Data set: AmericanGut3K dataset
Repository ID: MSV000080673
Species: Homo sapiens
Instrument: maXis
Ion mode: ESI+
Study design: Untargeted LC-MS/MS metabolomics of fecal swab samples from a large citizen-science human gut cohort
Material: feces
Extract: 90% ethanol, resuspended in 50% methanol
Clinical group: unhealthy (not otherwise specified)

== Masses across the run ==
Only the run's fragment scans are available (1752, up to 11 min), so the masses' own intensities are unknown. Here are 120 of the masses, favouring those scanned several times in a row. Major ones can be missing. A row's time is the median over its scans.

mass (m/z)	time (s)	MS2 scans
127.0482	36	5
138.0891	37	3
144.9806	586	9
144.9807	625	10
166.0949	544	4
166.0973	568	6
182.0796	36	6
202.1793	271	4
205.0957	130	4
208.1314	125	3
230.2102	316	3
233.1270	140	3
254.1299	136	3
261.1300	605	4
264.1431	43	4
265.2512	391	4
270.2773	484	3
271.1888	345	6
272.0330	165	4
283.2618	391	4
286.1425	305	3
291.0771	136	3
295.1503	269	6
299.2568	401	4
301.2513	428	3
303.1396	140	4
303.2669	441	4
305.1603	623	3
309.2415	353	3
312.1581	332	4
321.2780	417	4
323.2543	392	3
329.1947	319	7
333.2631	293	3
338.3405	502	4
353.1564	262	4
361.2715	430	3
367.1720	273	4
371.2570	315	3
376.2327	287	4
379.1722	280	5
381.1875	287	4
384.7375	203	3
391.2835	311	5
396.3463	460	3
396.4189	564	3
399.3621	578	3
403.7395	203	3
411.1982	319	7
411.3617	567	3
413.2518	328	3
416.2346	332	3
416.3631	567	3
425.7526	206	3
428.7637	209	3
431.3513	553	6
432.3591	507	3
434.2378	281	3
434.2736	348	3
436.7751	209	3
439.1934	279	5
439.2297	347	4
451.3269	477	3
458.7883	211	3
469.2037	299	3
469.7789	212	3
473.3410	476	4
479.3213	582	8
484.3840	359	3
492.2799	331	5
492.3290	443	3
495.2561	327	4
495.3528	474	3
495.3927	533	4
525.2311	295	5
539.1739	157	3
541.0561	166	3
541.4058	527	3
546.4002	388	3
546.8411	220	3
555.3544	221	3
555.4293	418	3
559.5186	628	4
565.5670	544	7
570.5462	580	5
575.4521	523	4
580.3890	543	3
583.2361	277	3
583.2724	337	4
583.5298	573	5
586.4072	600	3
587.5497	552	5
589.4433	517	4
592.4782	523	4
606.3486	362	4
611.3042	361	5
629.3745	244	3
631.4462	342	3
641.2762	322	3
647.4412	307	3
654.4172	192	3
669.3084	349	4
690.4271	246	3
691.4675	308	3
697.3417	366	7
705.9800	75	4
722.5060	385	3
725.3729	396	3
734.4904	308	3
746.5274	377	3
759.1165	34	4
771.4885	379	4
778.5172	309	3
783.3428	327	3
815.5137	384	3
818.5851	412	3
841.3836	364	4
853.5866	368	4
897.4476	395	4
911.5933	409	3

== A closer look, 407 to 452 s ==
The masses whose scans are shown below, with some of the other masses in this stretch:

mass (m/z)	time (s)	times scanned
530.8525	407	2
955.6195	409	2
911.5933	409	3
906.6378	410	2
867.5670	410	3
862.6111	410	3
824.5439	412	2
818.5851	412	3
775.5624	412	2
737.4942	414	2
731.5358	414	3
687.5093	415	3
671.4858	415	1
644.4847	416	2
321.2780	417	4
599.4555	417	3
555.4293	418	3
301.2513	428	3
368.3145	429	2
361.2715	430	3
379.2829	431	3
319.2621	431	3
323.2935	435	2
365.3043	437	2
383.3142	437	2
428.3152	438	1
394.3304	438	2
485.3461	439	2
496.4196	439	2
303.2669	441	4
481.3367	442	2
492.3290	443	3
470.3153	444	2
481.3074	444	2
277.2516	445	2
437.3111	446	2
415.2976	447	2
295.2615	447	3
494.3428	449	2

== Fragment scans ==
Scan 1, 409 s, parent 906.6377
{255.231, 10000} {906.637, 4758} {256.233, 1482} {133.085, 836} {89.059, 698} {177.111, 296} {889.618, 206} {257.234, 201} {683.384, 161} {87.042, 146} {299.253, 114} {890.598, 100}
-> Best ion formula, uncertain: C62H84NO4+. This ion alone may not settle the call.

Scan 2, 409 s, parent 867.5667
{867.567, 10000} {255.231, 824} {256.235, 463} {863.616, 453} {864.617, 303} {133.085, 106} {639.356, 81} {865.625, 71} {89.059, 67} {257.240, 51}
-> Low-mass fragments fit 89.059 C4H9O2+.

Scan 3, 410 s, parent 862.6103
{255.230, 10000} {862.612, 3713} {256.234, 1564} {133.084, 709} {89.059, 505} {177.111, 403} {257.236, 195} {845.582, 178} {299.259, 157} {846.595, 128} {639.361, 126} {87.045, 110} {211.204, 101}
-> [M+NH4]+ of C42H84O16; probably CCCCCCCCCCCCCC(=O)OCCOCCOCCOCCOCCOCCOCCOCCOCCOCCOCCOCCOCCOCCO or a near isomer. Class: Fatty Acyls.
Assigned peaks:
  255.230 = C16H31O2+
  89.059 = C4H9O2+

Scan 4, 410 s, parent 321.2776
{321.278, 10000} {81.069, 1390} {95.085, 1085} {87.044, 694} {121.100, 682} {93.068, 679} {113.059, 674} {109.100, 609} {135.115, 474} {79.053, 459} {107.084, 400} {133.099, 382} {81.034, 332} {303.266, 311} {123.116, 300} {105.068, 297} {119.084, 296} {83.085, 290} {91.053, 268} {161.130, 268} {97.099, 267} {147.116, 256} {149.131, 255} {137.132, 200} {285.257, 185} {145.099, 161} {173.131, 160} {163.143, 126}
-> Tentatively the lipid FA 21:3 (C21H36O2, [M+H]+).
Assigned peaks:
  321.278 = C21H37O2+ precursor
  303.266 = C21H35O+ loss of H2O
  173.131 = C13H17+
  161.130 = C12H17+
  149.131 = C11H17+
  147.116 = C11H15+
  145.099 = C11H13+
  137.132 = C10H17+
  135.115 = C10H15+
  133.099 = C10H13+
  123.116 = C9H15+
  121.100 = C9H13+
  119.084 = C9H11+
  113.059 = C6H9O2+
  109.100 = C8H13+
  107.084 = C8H11+
  105.068 = C8H9+
  97.099 = C7H13+
  95.085 = C7H11+
  93.068 = C7H9+
  91.053 = C7H7+
  87.044 = C4H7O2+
  83.085 = C6H11+
  81.069 = C6H9+
  81.034 = C5H5O+
  79.053 = C6H7+

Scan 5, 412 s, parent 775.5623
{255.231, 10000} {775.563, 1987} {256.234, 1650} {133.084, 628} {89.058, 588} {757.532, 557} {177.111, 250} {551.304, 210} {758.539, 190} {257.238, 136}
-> Best ion formula, uncertain: C39H81O14+. The selected precursor is its M+2 isotope peak.

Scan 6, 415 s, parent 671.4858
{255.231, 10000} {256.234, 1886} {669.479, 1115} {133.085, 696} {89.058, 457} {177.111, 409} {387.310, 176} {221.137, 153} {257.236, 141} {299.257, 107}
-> Best ion formula, uncertain: C36H72KO8+.
Assigned peaks:
  255.231 = C16H31O2+
Chance of each structure for C36H72O8 [M+K]+:
  CCCCCCCCCCCCCC(=O)OCCOCCOCCOCCOCCOCCOCCCCCCCCCC (in silico), p=17%
  other, p=83%

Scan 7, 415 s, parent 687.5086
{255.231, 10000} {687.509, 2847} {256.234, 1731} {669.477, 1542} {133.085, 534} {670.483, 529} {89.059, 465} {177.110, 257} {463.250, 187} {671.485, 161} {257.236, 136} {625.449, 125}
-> Best ion formula, uncertain: C35H73O12+. Class: Organooxygen compounds. The selected precursor is its M+2 isotope peak.

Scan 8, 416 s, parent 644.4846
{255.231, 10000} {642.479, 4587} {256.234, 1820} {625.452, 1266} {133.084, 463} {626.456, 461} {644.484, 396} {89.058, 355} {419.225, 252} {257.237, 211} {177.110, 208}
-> Best ion formula, uncertain: C34H71KNO7+. This ion alone may not settle the call.
Assigned peaks:
  255.231 = C16H31O2+

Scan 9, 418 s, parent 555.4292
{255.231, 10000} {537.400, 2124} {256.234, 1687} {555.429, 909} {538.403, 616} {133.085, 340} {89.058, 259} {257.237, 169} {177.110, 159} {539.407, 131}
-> Candidate ion formulas, none certain: C33H55N4O3+, score 0.11.

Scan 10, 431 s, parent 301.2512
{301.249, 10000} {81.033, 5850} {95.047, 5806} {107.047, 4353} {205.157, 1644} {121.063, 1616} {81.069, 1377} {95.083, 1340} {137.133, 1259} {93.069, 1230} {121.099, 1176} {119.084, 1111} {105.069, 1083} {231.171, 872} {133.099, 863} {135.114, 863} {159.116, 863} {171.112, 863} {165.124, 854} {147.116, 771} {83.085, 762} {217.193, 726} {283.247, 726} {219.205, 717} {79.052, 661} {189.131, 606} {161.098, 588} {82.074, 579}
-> Ion formula C21H33O+; adduct and structure open.
Assigned peaks:
  301.249 = C21H33O+ precursor
  231.171 = C16H23O+ loss of C5H10
  217.193 = C16H25+ loss of C5H8O
  205.157 = C14H21O+ loss of C7H12
  159.116 = C12H15+
  147.116 = C11H15+
  133.099 = C10H13+
  121.099 = C9H13+
  121.063 = C8H9O+
  119.084 = C9H11+
  107.047 = C7H7O+
  105.069 = C8H9+
  93.069 = C7H9+
  83.085 = C6H11+
  81.069 = C6H9+
  81.033 = C5H5O+
Chance of each structure for C21H32O [M+H]+:
  2-[(1E,8Z,11Z)-heptadeca-1,8,11-trienyl]furan, CCCCCC=CCC=CCCCCCC=Cc1ccco1, p=19%
  other, p=81%

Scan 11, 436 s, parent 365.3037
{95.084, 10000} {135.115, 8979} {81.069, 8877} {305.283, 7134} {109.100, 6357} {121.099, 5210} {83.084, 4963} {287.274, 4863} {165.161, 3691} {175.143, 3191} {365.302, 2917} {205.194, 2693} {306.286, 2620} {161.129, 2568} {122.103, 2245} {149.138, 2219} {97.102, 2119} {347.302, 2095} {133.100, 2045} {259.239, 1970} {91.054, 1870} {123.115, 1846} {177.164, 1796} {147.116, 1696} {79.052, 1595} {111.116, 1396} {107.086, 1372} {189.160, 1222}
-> Ion formula C23H41O3+; adduct and structure open.
Assigned peaks:
  365.302 = C23H41O3+ precursor
  259.239 = C19H31+
  205.194 = C15H25+
  165.161 = C12H21+
  147.116 = C11H15+
  135.115 = C10H15+
  133.100 = C10H13+
  123.115 = C9H15+
  111.116 = C8H15+
  109.100 = C8H13+
  95.084 = C7H11+
  91.054 = C7H7+
  83.084 = C6H11+
  81.069 = C6H9+

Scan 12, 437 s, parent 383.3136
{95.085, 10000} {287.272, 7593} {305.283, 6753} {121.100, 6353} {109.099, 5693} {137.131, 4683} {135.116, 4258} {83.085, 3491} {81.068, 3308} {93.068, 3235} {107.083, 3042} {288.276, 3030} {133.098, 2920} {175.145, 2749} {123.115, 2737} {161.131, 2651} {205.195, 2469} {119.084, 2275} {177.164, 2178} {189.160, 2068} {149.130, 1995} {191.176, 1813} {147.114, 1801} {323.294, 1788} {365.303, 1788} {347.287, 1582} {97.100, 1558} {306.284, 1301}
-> C23H43O4+; most likely C23H42O4 as [M+H]+. No structure assigned. Class: Fatty Acyls.
Assigned peaks:
  365.303 = C23H41O3+ loss of H2O
  287.272 = C21H35+
  191.176 = C14H23+
  175.145 = C13H19+
  161.131 = C12H17+
  149.130 = C11H17+
  147.114 = C11H15+
  137.131 = C10H17+
  135.116 = C10H15+
  123.115 = C9H15+
  121.100 = C9H13+
  119.084 = C9H11+
  109.099 = C8H13+
  97.100 = C7H13+
  95.085 = C7H11+
  93.068 = C7H9+
  83.085 = C6H11+
  81.068 = C6H9+
Chance of each structure for C23H42O4 [M+H]+:
  2,4-dihydroxyhenicosa-12,15-dienyl acetate, CCCCCC=CCC=CCCCCCCCC(O)CC(O)COC(C)=O, p=37%
  other, p=63%

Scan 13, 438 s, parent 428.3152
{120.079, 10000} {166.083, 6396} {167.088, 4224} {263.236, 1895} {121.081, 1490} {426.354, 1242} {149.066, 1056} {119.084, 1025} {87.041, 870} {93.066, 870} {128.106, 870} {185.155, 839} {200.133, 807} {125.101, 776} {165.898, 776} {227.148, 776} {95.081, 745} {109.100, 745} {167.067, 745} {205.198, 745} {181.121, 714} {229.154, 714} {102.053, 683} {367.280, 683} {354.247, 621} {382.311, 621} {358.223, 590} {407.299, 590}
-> C27H42NO3+; most likely C27H41NO3 as [M+H]+. No structure assigned. Class: Carboxylic acids and derivatives.
Assigned peaks:
  181.121 = C11H17O2+
  166.083 = C9H12NO2+
  128.106 = C7H14NO+
  120.079 = C8H10N+
  119.084 = C9H11+
  109.100 = C8H13+
  102.053 = C4H8NO2+

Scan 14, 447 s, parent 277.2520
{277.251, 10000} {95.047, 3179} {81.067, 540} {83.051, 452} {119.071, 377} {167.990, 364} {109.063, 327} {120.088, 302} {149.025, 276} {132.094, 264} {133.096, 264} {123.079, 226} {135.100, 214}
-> Best ion formula, uncertain: C19H33O+.

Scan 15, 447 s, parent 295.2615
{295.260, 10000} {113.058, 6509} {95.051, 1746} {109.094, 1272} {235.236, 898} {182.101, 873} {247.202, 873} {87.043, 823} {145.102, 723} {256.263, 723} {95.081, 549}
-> Ion formula C19H35O2+; adduct and structure open. This scan alone may not settle the call.
Assigned peaks:
  295.260 = C19H35O2+ precursor
  247.202 = C17H27O+
  113.058 = C6H9O2+
  87.043 = C4H7O2+
Chance of each structure for C19H34O2 [M+H]+:
  Sterculic acid, CCCCCCCCC1=C(CCCCCCCC(=O)O)C1, p=5%
  2-methylpropyl (2E,4E)-3,7,11-trimethyldodeca-2,4-dienoate, CC(C=CCC(C)CCCC(C)C)=CC(=O)OCC(C)C, p=4%
  butan-2-yl (2E,4E)-3,7,11-trimethyldodeca-2,4-dienoate, CCC(C)OC(=O)C=C(C)C=CCC(C)CCCC(C)C, p=4%
  other, p=87%

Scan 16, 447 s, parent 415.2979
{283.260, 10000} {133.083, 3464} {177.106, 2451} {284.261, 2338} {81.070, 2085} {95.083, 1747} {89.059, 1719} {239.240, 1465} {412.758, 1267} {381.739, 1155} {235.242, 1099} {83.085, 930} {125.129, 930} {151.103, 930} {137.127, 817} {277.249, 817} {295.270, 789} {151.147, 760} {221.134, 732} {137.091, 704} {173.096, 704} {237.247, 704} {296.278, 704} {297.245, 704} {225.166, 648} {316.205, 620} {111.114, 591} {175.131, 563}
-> Low-mass fragments fit 151.147 C11H19+, 89.059 C4H9O2+, 83.085 C6H11+, 81.070 C6H9+. Often a marker: 89.059 (polyethylene glycol unit); isomers are possible.

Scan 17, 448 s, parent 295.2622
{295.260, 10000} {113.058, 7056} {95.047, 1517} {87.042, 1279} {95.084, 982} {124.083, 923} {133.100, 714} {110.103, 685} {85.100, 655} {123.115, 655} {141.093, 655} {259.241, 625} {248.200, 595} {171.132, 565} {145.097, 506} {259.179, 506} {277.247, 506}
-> Ion formula C19H35O2+; adduct and structure open.
Assigned peaks:
  295.260 = C19H35O2+ precursor
  259.241 = C19H31+ loss of 2 H2O
  133.100 = C10H13+
  123.115 = C9H15+
  113.058 = C6H9O2+
  95.084 = C7H11+
  95.047 = C6H7O+
  85.100 = C6H13+
Chance of each structure for C19H34O2 [M+H]+:
  tridecyl (2E,4E)-hexa-2,4-dienoate, CC=CC=CC(=O)OCCCCCCCCCCCCC, p=18%
  other, p=82%

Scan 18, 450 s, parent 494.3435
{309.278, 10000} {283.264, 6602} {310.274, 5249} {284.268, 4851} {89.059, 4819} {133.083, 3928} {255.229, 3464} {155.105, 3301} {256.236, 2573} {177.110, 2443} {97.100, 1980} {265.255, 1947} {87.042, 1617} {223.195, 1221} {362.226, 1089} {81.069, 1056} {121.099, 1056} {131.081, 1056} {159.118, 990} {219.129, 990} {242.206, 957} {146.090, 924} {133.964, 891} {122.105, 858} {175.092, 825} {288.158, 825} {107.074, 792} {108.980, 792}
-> Low-mass fragments fit 146.090 C5H12N3O2+, 121.099 C9H13+, 97.100 C7H13+, 89.059 C4H9O2+, 81.069 C6H9+. Often a marker: 89.059 (polyethylene glycol unit); isomers are possible.

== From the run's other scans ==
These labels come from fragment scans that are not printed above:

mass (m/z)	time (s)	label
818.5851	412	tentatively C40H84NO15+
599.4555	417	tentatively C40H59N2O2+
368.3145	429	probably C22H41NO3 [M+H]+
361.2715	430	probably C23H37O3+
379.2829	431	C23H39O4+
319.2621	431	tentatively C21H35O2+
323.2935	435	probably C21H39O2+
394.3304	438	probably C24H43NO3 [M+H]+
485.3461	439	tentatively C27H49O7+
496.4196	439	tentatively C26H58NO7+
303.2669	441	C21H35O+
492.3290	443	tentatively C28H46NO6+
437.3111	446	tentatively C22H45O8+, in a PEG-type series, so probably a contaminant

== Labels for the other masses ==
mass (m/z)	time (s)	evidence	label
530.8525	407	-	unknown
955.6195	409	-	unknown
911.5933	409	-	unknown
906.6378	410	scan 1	tentatively C62H84NO4+
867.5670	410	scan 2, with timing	probably [M+Na]+ of the molecule that gives 862.6111 (C42H84O16), usually a lab contaminant
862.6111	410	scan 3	likely CCCCCCCCCCCCCC(=O)OCCOCCOCCOCCOCCOCCOCCOCCOCCOCCOCCOCCOCCOCCO or an isomer, C42H84O16 [M+NH4]+, usually a lab contaminant
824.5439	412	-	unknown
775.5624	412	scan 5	perhaps an isotope peak of C39H81O14+
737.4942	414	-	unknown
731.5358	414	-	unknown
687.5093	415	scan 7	perhaps an isotope peak of C35H73O12+
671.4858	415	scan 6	tentatively C36H72KO8+
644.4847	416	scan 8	tentatively C34H71KNO7+
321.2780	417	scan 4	tentatively FA 21:3, C21H36O2 [M+H]+
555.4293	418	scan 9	unknown
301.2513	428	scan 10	C21H33O+
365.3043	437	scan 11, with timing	probably [M+H-H2O]+ of the molecule that gives 383.3142 (C23H42O4)
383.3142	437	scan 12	probably C23H42O4 [M+H]+
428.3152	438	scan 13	probably C27H41NO3 [M+H]+
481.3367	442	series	likely a PEG-type polymer or detergent, in a series with steps of C2H4O
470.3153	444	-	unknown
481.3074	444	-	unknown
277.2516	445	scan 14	tentatively C19H33O+
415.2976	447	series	likely a PEG-type polymer or detergent, in a series with steps of C2H4O
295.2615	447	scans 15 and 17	probably C19H35O2+
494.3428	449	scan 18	unknown

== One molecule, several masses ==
- At 410 s, 2 masses probably come from one molecule, likely CCCCCCCCCCCCCC(=O)OCCOCCOCCOCCOCCOCCOCCOCCOCCOCCOCCOCCOCCOCCO or an isomer (C42H84O16), usually a lab contaminant: 862.6111 [M+NH4]+ and 867.5670 [M+Na]+.
- At 437 s, 2 masses probably come from one molecule, C23H42O4: 383.3142 [M+H]+ and 365.3043 [M+H-H2O]+.